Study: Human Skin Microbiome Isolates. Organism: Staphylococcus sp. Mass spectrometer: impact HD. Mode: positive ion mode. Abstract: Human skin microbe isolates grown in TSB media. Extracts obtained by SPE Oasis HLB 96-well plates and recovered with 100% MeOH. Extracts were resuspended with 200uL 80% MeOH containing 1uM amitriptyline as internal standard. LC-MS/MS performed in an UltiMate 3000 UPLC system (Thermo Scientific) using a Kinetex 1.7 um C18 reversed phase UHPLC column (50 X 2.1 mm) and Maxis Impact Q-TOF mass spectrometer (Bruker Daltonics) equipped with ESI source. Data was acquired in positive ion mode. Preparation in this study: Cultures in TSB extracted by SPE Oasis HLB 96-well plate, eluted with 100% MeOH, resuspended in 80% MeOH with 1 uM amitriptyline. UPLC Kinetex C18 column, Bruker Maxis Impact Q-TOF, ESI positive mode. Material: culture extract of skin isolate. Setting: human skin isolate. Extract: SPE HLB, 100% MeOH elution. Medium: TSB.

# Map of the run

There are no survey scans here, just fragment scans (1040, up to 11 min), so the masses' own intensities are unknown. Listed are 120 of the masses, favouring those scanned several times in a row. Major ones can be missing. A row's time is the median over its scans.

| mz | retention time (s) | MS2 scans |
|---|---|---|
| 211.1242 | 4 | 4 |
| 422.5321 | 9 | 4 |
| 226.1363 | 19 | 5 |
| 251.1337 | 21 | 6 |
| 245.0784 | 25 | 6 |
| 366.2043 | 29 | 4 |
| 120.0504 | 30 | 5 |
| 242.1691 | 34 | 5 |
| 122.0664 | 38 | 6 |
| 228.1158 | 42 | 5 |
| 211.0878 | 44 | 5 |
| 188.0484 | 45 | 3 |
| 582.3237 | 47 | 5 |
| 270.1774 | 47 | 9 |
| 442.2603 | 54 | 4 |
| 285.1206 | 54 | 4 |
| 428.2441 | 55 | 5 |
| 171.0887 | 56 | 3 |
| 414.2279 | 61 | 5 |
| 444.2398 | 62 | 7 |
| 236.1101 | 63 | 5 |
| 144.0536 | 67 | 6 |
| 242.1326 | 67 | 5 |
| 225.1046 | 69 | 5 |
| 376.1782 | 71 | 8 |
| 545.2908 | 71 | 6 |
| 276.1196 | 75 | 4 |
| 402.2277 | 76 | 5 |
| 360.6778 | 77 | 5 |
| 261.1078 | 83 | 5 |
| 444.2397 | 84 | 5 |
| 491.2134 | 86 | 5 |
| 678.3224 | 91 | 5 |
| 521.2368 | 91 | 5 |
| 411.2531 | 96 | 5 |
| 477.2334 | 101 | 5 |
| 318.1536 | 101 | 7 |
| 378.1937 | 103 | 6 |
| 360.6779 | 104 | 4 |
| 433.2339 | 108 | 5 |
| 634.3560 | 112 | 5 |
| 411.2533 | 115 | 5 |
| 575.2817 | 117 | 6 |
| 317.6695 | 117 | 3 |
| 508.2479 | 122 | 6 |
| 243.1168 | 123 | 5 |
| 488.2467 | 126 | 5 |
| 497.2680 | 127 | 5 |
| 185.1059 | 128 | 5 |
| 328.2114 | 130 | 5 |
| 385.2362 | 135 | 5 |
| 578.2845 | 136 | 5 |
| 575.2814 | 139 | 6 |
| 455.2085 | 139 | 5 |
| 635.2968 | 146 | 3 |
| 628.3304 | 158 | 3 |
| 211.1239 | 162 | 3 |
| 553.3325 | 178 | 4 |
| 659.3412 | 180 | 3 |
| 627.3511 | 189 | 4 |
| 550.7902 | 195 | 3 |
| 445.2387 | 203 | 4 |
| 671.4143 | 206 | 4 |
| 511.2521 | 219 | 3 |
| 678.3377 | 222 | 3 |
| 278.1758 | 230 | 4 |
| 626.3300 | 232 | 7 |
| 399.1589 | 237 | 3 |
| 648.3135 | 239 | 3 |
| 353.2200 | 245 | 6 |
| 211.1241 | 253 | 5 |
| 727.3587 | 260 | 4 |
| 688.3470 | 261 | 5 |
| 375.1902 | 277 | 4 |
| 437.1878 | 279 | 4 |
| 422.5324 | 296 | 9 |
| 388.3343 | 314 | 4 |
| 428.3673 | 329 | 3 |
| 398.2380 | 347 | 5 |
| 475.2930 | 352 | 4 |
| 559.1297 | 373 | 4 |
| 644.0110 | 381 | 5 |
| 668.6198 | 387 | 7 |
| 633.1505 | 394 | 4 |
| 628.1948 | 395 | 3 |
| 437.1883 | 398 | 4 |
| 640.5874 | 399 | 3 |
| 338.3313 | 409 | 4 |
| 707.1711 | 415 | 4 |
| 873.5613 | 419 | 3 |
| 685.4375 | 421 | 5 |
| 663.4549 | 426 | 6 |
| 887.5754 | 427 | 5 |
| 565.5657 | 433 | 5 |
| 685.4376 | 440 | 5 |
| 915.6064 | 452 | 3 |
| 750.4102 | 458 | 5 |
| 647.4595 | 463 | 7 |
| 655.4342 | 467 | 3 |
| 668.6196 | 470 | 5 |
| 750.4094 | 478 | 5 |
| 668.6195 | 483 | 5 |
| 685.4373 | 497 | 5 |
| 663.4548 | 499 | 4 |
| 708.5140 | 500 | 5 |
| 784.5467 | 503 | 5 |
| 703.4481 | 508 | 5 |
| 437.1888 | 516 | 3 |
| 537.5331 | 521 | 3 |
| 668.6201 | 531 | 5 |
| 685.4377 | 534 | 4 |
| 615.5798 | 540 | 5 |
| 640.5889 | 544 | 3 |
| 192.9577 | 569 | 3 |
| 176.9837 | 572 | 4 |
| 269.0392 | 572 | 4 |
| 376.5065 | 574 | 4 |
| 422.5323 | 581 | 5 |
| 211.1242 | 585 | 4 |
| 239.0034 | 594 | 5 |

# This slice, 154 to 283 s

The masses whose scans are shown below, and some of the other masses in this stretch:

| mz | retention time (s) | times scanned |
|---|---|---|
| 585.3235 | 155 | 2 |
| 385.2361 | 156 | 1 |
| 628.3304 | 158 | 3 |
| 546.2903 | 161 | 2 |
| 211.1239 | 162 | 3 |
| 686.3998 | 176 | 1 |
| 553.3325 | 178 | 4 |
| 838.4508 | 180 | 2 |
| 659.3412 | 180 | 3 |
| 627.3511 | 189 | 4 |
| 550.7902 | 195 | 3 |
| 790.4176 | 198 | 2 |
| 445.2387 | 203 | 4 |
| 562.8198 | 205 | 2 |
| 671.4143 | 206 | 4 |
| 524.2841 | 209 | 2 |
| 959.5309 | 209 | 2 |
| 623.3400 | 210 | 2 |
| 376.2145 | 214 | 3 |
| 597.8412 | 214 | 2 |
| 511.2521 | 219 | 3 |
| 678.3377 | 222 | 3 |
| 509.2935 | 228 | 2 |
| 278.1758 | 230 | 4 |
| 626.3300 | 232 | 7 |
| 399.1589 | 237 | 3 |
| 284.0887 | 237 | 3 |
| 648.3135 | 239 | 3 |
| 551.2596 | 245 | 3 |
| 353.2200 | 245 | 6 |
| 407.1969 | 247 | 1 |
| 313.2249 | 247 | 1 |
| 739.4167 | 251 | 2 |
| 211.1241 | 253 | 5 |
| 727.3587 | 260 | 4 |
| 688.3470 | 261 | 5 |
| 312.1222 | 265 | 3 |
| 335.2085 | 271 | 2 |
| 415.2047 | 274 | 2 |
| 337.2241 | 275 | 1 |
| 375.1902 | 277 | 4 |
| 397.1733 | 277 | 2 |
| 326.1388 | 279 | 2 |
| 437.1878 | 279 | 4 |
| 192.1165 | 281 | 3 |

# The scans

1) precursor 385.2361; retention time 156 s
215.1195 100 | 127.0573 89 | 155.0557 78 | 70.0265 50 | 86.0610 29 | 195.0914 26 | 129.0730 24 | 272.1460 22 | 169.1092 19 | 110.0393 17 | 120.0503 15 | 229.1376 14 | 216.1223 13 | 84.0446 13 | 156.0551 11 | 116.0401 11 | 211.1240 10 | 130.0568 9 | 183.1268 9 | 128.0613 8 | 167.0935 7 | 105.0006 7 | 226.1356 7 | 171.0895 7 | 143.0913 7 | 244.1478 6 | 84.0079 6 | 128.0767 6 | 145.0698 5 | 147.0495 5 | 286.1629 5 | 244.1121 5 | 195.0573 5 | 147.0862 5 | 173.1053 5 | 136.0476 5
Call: Small ions: 156.0551 C9H6N3+, 84.0446 C4H6NO+, 84.0079 C3H2NO2+.

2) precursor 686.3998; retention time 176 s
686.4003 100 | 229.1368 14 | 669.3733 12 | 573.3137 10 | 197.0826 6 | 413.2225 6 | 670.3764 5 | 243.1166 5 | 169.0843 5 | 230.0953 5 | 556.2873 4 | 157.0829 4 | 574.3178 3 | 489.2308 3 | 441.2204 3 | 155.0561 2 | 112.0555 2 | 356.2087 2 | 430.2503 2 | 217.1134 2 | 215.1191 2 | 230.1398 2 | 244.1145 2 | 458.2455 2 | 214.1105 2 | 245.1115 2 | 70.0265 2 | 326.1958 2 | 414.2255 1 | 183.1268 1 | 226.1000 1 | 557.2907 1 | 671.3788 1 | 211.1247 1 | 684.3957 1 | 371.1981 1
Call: Neutral losses: NH3 to 669.3733.

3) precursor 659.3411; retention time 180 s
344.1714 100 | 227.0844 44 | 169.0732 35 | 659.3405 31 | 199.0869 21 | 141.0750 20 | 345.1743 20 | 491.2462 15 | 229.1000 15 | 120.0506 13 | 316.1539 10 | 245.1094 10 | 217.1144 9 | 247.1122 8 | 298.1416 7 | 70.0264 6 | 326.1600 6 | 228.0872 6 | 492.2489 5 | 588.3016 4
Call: Best ion formula, uncertain: C32H47N6O9+. This spectrum alone may not be enough to confirm it.
Annotated peaks: 659.3405 = C32H47N6O9+ (precursor); 588.3016 = C29H42N5O8+ (loss of C3H5NO); 491.2462 = C19H35N6O9+ (loss of C13H12); 316.1539 = C18H22NO4+; 247.1122 = C18H15O+; 245.1094 = C5H17N4O7+; 199.0869 = C12H11N2O+; 169.0732 = C8H11NO3+•
Chance of each structure for C32H46N6O9 [M+H]+: CC(N)C(=O)N1CCCC1C(=O)NC(Cc1ccccc1)C(=O)N1CCCC1C(=O)NC(CCC(=O)O)C(=O)NC(C(=O)O)C(C)C (in silico) 0.15; something else 0.85

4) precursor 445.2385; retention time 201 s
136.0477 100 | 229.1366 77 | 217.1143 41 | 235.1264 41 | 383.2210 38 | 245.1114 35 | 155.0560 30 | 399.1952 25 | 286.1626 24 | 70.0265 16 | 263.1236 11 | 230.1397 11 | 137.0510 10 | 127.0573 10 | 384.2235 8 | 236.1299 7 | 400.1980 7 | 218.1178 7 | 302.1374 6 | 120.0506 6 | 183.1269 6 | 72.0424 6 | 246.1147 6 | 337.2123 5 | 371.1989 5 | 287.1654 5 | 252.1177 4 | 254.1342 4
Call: Probably not a sample metabolite as such: magnesium adduct ion, MgC17H38N2O8Na+.

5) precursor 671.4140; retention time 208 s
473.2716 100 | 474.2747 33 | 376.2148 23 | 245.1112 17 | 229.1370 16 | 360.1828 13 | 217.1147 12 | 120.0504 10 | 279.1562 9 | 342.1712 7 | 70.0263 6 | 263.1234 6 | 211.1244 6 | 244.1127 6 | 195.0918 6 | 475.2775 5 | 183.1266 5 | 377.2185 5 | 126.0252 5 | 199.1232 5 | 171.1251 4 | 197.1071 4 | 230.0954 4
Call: Best ion formula, uncertain: C35H55N6O7+. This spectrum alone may not be enough to confirm it.
Annotated peaks: 473.2716 = C20H37N6O7+ (loss of C15H18); 376.2148 = C24H28N2O2+•; 360.1828 = C21H22N5O+; 279.1562 = C12H19N6O2+; 263.1234 = C10H19N2O6+; 245.1112 = C8H15N5O4+•; 199.1232 = C13H15N2+; 197.1071 = C13H13N2+; 195.0918 = C13H11N2+

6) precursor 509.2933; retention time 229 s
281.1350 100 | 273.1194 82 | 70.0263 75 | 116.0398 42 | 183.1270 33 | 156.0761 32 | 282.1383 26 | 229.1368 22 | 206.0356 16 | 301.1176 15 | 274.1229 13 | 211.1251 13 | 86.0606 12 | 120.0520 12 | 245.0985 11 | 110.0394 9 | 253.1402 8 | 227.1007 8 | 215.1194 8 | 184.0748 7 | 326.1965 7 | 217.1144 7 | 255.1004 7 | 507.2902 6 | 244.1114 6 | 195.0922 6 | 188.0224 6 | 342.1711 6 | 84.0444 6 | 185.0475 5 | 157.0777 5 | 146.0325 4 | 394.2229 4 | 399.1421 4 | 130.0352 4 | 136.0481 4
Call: Small ions: 86.0606 C4H8NO+, 84.0444 C4H6NO+.

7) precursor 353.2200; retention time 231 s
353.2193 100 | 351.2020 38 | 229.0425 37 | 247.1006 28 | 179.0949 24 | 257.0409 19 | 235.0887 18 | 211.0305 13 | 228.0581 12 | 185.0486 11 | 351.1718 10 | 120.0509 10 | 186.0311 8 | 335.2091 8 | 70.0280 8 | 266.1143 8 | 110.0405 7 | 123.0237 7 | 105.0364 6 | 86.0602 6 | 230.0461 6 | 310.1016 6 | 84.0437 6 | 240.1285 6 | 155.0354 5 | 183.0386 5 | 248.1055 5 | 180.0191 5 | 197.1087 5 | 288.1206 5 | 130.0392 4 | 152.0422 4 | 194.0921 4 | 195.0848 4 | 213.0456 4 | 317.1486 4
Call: Neutral losses: H2O to 335.2091. Small ions: 86.0602 C4H8NO+.

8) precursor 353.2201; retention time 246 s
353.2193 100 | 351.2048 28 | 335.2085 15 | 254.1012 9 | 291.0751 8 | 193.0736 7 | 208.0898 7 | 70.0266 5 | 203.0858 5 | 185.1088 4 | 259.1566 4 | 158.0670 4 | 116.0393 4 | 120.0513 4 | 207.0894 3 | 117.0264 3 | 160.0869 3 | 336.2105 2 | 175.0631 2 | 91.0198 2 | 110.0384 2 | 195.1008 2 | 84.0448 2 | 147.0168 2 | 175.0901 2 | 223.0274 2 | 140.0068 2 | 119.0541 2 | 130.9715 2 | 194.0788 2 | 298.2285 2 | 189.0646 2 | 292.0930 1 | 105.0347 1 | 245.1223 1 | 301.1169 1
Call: Neutral losses: H2O to 335.2085. Small ions: 160.0869 C9H10N3+, 84.0448 C4H6NO+.

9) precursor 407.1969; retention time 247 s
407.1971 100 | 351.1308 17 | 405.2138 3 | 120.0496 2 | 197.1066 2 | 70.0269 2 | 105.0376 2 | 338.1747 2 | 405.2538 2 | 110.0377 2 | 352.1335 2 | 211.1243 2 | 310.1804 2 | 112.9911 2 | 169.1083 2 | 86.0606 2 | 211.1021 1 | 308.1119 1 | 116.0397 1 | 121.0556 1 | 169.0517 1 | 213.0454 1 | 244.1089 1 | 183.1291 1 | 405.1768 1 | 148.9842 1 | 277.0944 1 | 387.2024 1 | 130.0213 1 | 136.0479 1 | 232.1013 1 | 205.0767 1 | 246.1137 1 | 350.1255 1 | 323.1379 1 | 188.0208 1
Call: Small ions: 169.1083 C7H13N4O+, 86.0606 C4H8NO+.

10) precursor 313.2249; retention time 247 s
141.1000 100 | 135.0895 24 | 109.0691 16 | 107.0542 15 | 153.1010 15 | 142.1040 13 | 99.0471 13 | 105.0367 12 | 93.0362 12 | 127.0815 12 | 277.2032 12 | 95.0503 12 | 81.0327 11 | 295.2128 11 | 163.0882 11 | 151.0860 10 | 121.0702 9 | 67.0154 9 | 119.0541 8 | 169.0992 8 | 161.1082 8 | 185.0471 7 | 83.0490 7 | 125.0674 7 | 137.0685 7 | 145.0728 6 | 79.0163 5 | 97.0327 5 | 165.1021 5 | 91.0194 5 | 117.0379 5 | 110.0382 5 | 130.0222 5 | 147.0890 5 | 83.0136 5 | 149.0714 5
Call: Neutral losses: H2O to 295.2128, 2 H2O to 277.2032. Small ions: 165.1021 C9H13N2O+, 83.0490 C5H7O+.

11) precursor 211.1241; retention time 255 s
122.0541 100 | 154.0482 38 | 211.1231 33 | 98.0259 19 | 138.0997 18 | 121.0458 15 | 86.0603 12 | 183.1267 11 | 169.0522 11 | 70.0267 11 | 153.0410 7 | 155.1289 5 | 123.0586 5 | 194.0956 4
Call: Unassigned.

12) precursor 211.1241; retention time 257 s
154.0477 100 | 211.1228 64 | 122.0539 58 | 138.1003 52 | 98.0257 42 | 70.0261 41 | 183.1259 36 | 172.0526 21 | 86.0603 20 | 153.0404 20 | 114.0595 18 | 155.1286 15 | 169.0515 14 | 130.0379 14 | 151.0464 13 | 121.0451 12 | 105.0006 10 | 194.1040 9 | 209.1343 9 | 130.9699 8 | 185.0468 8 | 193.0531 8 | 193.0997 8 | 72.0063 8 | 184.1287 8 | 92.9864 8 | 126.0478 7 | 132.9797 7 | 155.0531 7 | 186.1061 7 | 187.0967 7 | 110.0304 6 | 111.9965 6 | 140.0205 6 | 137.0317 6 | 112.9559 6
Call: Unassigned.

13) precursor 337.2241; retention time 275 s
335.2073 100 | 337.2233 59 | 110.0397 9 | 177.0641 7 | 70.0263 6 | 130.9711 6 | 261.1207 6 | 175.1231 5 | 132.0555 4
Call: Ranked ion formulas (unconfirmed): C17H29N4O3+, score 0.25.

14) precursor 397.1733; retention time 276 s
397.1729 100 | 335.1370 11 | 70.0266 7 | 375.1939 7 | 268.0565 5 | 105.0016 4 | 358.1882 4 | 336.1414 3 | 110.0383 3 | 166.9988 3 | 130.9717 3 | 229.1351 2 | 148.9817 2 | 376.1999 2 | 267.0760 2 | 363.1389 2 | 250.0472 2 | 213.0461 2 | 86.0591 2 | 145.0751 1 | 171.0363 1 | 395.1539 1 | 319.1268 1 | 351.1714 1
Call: Best ion formula, uncertain: C20H26N2NaO5+. This scan alone may not settle the call.

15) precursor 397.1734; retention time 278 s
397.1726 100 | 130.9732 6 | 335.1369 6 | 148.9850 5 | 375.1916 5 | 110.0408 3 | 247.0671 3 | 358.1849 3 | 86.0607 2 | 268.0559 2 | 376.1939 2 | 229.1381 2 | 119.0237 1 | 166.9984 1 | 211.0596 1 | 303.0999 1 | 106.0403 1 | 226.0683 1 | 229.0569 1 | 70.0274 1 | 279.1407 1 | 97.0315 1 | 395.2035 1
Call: Best ion formula, uncertain: C20H26N2NaO5+. This scan alone may not settle the call.

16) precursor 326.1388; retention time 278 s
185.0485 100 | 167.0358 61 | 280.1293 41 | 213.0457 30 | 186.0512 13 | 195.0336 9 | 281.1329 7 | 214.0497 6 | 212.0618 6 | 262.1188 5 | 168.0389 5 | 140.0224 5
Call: C19H20NO4+; most likely C19H19NO4 as [M+H]+. No structure assigned.

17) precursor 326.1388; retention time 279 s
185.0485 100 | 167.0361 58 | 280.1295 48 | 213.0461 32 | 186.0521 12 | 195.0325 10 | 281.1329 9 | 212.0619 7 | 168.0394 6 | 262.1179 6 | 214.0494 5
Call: C19H20NO4+; most likely C19H19NO4 as [M+H]+. No structure assigned.

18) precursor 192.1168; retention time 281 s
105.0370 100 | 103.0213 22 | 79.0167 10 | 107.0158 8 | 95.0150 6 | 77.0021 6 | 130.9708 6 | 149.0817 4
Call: Ranked ion formulas (unconfirmed): C7H18N3OS+, score 0.12.

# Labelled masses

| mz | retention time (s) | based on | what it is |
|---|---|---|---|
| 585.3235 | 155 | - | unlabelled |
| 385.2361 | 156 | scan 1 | unlabelled |
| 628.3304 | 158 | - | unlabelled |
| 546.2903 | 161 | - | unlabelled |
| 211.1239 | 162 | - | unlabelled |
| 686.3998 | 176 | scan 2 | unlabelled |
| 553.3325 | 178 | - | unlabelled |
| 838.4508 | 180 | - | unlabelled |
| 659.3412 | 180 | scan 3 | tentatively C32H47N6O9+ |
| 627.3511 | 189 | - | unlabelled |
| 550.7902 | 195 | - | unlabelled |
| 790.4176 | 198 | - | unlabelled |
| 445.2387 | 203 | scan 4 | probably a magnesium adduct ion |
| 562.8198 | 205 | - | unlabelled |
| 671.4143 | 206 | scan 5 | tentatively C35H55N6O7+ |
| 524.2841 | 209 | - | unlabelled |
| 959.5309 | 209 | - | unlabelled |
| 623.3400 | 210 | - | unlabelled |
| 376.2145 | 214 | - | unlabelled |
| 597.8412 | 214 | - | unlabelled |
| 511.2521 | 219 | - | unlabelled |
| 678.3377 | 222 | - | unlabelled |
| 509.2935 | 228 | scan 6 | unlabelled |
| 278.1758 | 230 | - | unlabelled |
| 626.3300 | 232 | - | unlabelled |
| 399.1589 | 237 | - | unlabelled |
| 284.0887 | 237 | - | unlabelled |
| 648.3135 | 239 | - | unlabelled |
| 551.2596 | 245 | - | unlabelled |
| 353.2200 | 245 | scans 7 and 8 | unlabelled |
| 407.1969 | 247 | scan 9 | unlabelled |
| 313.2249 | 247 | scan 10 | unlabelled |
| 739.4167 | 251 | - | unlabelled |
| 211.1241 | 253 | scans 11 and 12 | unlabelled |
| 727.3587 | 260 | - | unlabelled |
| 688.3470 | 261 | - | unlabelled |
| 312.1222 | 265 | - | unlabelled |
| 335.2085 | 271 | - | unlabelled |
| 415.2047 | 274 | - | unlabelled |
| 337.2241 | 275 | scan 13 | unlabelled |
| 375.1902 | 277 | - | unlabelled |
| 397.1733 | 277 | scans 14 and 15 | tentatively C20H26N2NaO5+ |
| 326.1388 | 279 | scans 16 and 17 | probably C19H19NO4 [M+H]+ |
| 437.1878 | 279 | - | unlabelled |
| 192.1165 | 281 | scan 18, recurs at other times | unlabelled (perhaps background, or a peak's tail) |